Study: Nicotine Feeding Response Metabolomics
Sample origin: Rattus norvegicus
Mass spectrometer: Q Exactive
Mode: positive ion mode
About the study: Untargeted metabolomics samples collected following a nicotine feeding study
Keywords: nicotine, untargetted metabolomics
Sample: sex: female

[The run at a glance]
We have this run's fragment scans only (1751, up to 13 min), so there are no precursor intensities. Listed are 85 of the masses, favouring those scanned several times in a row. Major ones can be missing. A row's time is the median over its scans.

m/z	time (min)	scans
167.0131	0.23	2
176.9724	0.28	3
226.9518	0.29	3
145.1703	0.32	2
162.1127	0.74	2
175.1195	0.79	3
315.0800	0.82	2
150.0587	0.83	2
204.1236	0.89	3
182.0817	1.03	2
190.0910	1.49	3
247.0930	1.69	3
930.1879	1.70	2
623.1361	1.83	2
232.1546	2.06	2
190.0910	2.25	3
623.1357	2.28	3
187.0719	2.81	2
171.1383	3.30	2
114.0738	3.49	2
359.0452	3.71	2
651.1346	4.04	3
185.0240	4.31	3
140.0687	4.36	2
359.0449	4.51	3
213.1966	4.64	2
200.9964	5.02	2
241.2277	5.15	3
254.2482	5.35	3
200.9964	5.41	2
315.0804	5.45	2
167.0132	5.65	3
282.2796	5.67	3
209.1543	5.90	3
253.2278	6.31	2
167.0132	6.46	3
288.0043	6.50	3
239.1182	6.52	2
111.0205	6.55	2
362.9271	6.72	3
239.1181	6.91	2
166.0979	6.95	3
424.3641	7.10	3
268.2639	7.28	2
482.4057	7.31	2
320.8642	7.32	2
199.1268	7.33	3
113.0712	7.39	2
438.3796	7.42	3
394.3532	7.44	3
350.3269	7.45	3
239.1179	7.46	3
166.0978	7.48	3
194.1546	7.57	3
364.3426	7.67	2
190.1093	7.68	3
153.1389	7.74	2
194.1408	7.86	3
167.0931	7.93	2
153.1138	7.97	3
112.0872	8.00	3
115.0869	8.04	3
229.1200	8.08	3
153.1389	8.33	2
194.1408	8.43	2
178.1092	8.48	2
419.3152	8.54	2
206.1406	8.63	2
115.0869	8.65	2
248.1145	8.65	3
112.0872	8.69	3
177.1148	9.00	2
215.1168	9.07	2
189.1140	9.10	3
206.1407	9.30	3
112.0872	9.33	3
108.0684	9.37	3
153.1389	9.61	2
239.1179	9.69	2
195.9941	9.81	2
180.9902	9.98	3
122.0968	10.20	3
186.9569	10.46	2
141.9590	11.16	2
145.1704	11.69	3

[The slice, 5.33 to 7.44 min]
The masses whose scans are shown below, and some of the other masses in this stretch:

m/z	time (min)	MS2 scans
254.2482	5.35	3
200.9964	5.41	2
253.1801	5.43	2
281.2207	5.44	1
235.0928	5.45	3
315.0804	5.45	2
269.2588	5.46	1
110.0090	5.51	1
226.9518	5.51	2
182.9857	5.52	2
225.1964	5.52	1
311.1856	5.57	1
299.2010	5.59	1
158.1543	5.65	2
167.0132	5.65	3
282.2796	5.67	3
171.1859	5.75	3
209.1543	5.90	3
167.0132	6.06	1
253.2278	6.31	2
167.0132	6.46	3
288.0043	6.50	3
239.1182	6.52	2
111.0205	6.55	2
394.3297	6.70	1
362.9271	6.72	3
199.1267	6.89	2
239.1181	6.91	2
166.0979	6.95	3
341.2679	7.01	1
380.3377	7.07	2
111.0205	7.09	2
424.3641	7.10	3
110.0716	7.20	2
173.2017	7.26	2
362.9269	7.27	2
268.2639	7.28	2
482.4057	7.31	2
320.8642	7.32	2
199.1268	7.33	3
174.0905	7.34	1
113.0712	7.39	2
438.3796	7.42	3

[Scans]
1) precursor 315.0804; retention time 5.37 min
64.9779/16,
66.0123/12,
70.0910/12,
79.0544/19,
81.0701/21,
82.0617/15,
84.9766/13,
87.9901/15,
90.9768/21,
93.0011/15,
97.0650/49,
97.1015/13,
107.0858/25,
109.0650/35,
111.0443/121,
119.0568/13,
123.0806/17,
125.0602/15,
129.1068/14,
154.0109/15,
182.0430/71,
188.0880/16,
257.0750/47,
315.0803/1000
Tentatively EDTA, O=C(O)CN(CCN(CC(=O)O)CC(=O)O)CC(=O)O (C10H16N2O8, [M+Na]+). (p = 0.69).
Assigned peaks:
- 315.0803 C10H16N2NaO8+ (precursor)
- 257.0750 C8H14N2NaO6+ (loss of C2H2O2)
- 182.0430 C6H9NNaO4+
- 154.0109 C4H5NNaO4+
- 125.0602 C7H9O2+
- 123.0806 C8H11O+
- 111.0443 C6H7O2+
- 109.0650 C7H9O+
- 107.0858 C8H11+
- 97.1015 C7H13+
- 97.0650 C6H9O+
- 81.0701 C6H9+
- 79.0544 C6H7+
Ranked candidates for C10H16N2O8 [M+Na]+:
- EDTA, O=C(O)CN(CCN(CC(=O)O)CC(=O)O)CC(=O)O (69%)
- O=CC(O)N(CCN(CC(=O)O)CC(=O)O)CC(=O)O (8%)
- C=COON(CCN(CC(=O)O)CC(=O)O)OOC=C (6%)
- O=COCN(CCN(CC(=O)O)CC(=O)O)CC(=O)O (5%)
- something else (12%)

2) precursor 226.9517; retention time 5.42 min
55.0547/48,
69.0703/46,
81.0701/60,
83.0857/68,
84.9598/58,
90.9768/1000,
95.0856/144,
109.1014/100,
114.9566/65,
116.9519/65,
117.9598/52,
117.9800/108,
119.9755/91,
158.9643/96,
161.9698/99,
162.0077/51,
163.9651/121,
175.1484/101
Reads as salt cluster ion. (p = 0.93)

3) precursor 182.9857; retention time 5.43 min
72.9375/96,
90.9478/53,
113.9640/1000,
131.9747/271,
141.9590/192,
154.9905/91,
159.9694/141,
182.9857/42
Reads as inorganic or metal-containing ion. (p = 0.80)

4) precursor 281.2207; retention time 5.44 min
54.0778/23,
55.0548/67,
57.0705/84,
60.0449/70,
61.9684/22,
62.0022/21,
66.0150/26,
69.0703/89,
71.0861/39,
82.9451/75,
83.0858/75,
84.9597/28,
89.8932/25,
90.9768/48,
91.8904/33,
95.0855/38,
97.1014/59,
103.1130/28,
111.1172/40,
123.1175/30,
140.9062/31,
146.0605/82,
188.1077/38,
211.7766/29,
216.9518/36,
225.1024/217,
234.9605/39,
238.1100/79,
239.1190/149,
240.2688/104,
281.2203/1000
By mass alone: 111.1172 C8H15+, 97.1014 C7H13+, 95.0855 C7H11+, 83.0858 C6H11+, 71.0861 C5H11+, 69.0703 C5H9+, 60.0449 C2H6NO+, 57.0705 C4H9+, 55.0548 C4H7+. No formula scored well. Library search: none.

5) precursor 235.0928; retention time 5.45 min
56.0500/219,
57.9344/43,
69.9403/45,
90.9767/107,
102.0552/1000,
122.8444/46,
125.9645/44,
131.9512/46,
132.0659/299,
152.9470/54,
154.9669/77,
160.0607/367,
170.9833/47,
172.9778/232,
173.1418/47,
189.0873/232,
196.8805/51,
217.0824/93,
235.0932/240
Tentatively Ethylenediaminetriacetic acid, O=C(O)CNCCN(CC(=O)O)CC(=O)O (C8H14N2O6, [M+H]+). (p = 0.68).
Assigned peaks:
- 235.0932 C8H15N2O6+ (precursor)
- 217.0824 C8H13N2O5+ (loss of H2O)
- 189.0873 C7H13N2O4+ (loss of CH2O2)
- 160.0607 C6H10NO4+ (loss of C2H5NO2)
- 132.0659 C5H10NO3+
- 102.0552 C4H8NO2+
- 56.0500 C3H6N+
Ranked candidates for C8H14N2O6 [M+H]+:
- Ethylenediaminetriacetic acid, O=C(O)CNCCN(CC(=O)O)CC(=O)O (68%)
- something else (32%)

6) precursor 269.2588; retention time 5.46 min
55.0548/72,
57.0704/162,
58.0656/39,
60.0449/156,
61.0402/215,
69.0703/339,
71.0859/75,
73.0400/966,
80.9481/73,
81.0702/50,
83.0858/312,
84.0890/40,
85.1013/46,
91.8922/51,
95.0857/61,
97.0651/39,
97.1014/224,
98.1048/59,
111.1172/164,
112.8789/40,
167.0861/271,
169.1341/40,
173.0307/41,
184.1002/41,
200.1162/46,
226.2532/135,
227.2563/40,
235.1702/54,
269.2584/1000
Tentative composition C16H33N2O+. This scan alone may not settle the call. (p = 0.89).
Assigned peaks:
- 269.2584 C16H33N2O+ (precursor)
- 226.2532 C15H32N+ (loss of HNCO)
- 169.1341 C9H17N2O+
- 111.1172 C8H15+
- 97.1014 C7H13+
- 97.0651 C6H9O+
- 95.0857 C7H11+
- 85.1013 C6H13+
- 83.0858 C6H11+
- 81.0702 C6H9+
- 73.0400 C2H5N2O+
- 71.0859 C5H11+
- 69.0703 C5H9+
- 60.0449 C2H6NO+
- 58.0656 C3H8N+
- 57.0704 C4H9+
- 55.0548 C4H7+

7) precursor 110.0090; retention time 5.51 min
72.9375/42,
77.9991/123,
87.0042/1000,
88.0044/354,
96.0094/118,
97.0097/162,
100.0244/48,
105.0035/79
Likely magnesium adduct ion: MgC3H4NO2+. (p = 0.94)

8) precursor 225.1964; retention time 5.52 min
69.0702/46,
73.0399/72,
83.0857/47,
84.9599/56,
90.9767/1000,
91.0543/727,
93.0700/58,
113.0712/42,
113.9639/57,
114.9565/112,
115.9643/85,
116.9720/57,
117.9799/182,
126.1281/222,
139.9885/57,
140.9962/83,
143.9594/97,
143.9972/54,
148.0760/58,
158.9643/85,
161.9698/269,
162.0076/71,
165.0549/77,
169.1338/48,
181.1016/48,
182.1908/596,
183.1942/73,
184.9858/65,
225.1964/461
Tentative composition C13H25N2O+. This spectrum alone may not be enough to confirm it.

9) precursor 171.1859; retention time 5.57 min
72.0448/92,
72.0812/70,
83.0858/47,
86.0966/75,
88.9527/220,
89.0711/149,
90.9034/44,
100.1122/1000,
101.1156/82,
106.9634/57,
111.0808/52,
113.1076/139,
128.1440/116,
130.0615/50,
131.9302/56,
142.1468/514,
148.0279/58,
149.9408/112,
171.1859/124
C10H23N2+; most likely C10H22N2 as [M+H]+. No structure assigned. (p = 0.88).
Assigned peaks:
- 171.1859 C10H23N2+ (precursor)
- 128.1440 C8H18N+ (loss of C2H5N)
- 113.1076 C6H13N2+ (loss of C4H10)
- 100.1122 C6H14N+ (loss of C4H9N)
- 86.0966 C5H12N+ (loss of C5H11N)
- 83.0858 C6H11+ (loss of C4H12N2)
- 72.0812 C4H10N+ (loss of C6H13N)
Ranked candidates for C10H22N2 [M+H]+:
- N,N,N',N'-tetraethylethene-1,2-diamine, CCN(C=CN(CC)CC)CC (15%)
- something else (85%)

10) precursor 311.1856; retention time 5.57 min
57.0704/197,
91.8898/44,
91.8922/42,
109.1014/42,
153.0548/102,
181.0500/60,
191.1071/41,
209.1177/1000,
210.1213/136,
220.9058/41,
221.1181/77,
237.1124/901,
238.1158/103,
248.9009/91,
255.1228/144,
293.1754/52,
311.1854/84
C17H27O5+; most likely C17H26O5 as [M+H]+. No structure assigned. (p = 0.80).
Assigned peaks:
- 311.1854 C17H27O5+ (precursor)
- 293.1754 C17H25O4+ (loss of H2O)
- 255.1228 C13H19O5+ (loss of C4H8)
- 237.1124 C13H17O4+ (loss of C4H10O)
- 221.1181 C13H17O3+ (loss of C4H10O2)
- 209.1177 C12H17O3+
- 191.1071 C12H15O2+
- 181.0500 C9H9O4+
- 153.0548 C8H9O3+
- 109.1014 C8H13+
- 57.0704 C4H9+

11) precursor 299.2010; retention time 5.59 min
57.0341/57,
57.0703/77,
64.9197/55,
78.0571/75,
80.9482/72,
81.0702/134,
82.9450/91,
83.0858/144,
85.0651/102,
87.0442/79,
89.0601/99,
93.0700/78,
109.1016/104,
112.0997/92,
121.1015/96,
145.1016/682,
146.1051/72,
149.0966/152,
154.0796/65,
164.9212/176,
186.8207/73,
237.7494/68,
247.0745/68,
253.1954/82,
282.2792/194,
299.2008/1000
C20H27O2+; most likely C20H26O2 as [M+H]+. No structure assigned. (p = 0.74).
Assigned peaks:
- 299.2008 C20H27O2+ (precursor)
- 253.1954 C19H25+ (loss of CH2O2)
- 149.0966 C10H13O+
- 145.1016 C11H13+
- 121.1015 C9H13+
- 109.1016 C8H13+
- 93.0700 C7H9+
- 87.0442 C4H7O2+
- 85.0651 C5H9O+
- 83.0858 C6H11+
- 81.0702 C6H9+
- 57.0703 C4H9+
- 57.0341 C3H5O+
Ranked candidates for C20H26O2 [M+H]+:
- CCC1CCC2C3CC=C4C=CC(=O)C(=O)C4C3CCC12C (14%)
- something else (86%)

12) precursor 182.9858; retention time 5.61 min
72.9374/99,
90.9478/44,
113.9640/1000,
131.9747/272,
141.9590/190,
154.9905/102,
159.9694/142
Reads as inorganic or metal-containing ion. (p = 0.80)

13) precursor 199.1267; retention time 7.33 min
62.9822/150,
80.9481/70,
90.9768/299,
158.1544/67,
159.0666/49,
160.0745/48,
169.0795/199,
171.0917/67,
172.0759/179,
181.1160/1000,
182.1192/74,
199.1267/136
Neutral losses: H2O to 181.1160. No formula scored well. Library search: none.

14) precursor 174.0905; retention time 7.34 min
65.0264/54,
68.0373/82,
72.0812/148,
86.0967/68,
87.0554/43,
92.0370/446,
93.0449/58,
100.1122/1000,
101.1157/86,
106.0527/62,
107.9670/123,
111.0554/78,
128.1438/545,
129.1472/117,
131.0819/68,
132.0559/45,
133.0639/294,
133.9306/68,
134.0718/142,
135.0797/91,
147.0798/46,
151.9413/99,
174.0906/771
By mass alone: 134.0718 C7H8N3+, 100.1122 C6H14N+, 86.0967 C5H12N+, 72.0812 C4H10N+. No formula scored well. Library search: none.

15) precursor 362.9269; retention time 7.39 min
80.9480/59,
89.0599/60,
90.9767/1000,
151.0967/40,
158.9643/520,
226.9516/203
Reads as salt cluster ion. (p = 0.94)

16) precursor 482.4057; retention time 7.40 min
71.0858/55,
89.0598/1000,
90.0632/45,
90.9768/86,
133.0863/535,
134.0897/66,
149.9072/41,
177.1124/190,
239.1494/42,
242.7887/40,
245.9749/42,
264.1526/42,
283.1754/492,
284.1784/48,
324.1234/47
C25H56NO7+; most likely C25H52O7 as [M+NH4]+. No structure assigned. (p = 0.86). Class: Organooxygen compounds.
Assigned peaks:
- 283.1754 C12H27O7+
- 239.1494 C10H23O6+
- 71.0858 C5H11+
Ranked candidates for C25H52O7 [M+NH4]+:
- CCCCCCCCCCCCCOCCOCCOCCOCCOCCOCCO (27%)
- CCCCCCCCCCCC(C)OCCOCCOCCOCCOCCOCCO (in silico) (8%)
- something else (65%)

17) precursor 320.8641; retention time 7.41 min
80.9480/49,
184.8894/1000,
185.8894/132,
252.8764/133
Reads as inorganic or metal-containing ion. (p = 0.80)

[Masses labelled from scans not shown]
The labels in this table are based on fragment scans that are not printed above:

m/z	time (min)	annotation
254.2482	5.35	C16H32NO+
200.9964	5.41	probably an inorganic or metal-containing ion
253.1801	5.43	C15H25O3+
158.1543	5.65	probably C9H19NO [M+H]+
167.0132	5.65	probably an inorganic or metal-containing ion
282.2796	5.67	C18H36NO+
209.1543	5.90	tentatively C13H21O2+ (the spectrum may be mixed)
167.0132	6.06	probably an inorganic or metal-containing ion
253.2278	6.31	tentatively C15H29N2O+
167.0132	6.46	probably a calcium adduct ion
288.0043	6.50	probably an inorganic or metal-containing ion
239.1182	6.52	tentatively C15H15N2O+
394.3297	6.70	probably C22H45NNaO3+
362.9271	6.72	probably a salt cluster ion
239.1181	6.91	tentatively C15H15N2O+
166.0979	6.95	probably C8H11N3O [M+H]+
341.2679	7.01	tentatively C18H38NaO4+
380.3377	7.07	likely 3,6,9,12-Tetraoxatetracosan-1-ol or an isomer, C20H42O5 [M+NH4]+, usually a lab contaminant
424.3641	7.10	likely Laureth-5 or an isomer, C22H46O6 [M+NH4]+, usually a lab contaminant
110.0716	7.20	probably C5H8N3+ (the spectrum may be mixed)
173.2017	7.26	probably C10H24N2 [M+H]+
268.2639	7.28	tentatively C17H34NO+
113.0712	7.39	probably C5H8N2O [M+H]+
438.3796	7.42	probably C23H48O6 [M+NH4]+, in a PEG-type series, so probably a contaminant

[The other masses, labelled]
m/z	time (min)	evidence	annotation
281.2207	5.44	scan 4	unlabelled
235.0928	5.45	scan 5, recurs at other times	tentatively Ethylenediaminetriacetic acid, C8H14N2O6 [M+H]+ (perhaps background, or a peak's tail)
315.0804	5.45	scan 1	tentatively EDTA, C10H16N2O8 [M+Na]+, usually a lab contaminant
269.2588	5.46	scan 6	tentatively C16H33N2O+
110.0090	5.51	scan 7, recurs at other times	probably a magnesium adduct ion (perhaps background, or a peak's tail)
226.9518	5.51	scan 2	probably a salt cluster ion
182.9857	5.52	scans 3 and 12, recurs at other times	probably an inorganic or metal-containing ion (perhaps background, or a peak's tail)
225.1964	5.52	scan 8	tentatively C13H25N2O+
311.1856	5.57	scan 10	probably C17H26O5 [M+H]+
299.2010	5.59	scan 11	probably C20H26O2 [M+H]+
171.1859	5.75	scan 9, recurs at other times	probably C10H22N2 [M+H]+ (perhaps background, or a peak's tail)
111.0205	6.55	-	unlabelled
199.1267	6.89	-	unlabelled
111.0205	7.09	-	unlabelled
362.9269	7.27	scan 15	probably a salt cluster ion
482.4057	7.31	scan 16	probably C25H52O7 [M+NH4]+, in a PEG-type series, so probably a contaminant
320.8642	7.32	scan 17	probably an inorganic or metal-containing ion
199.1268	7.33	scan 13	unlabelled
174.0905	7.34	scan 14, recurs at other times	unlabelled (perhaps background, or a peak's tail)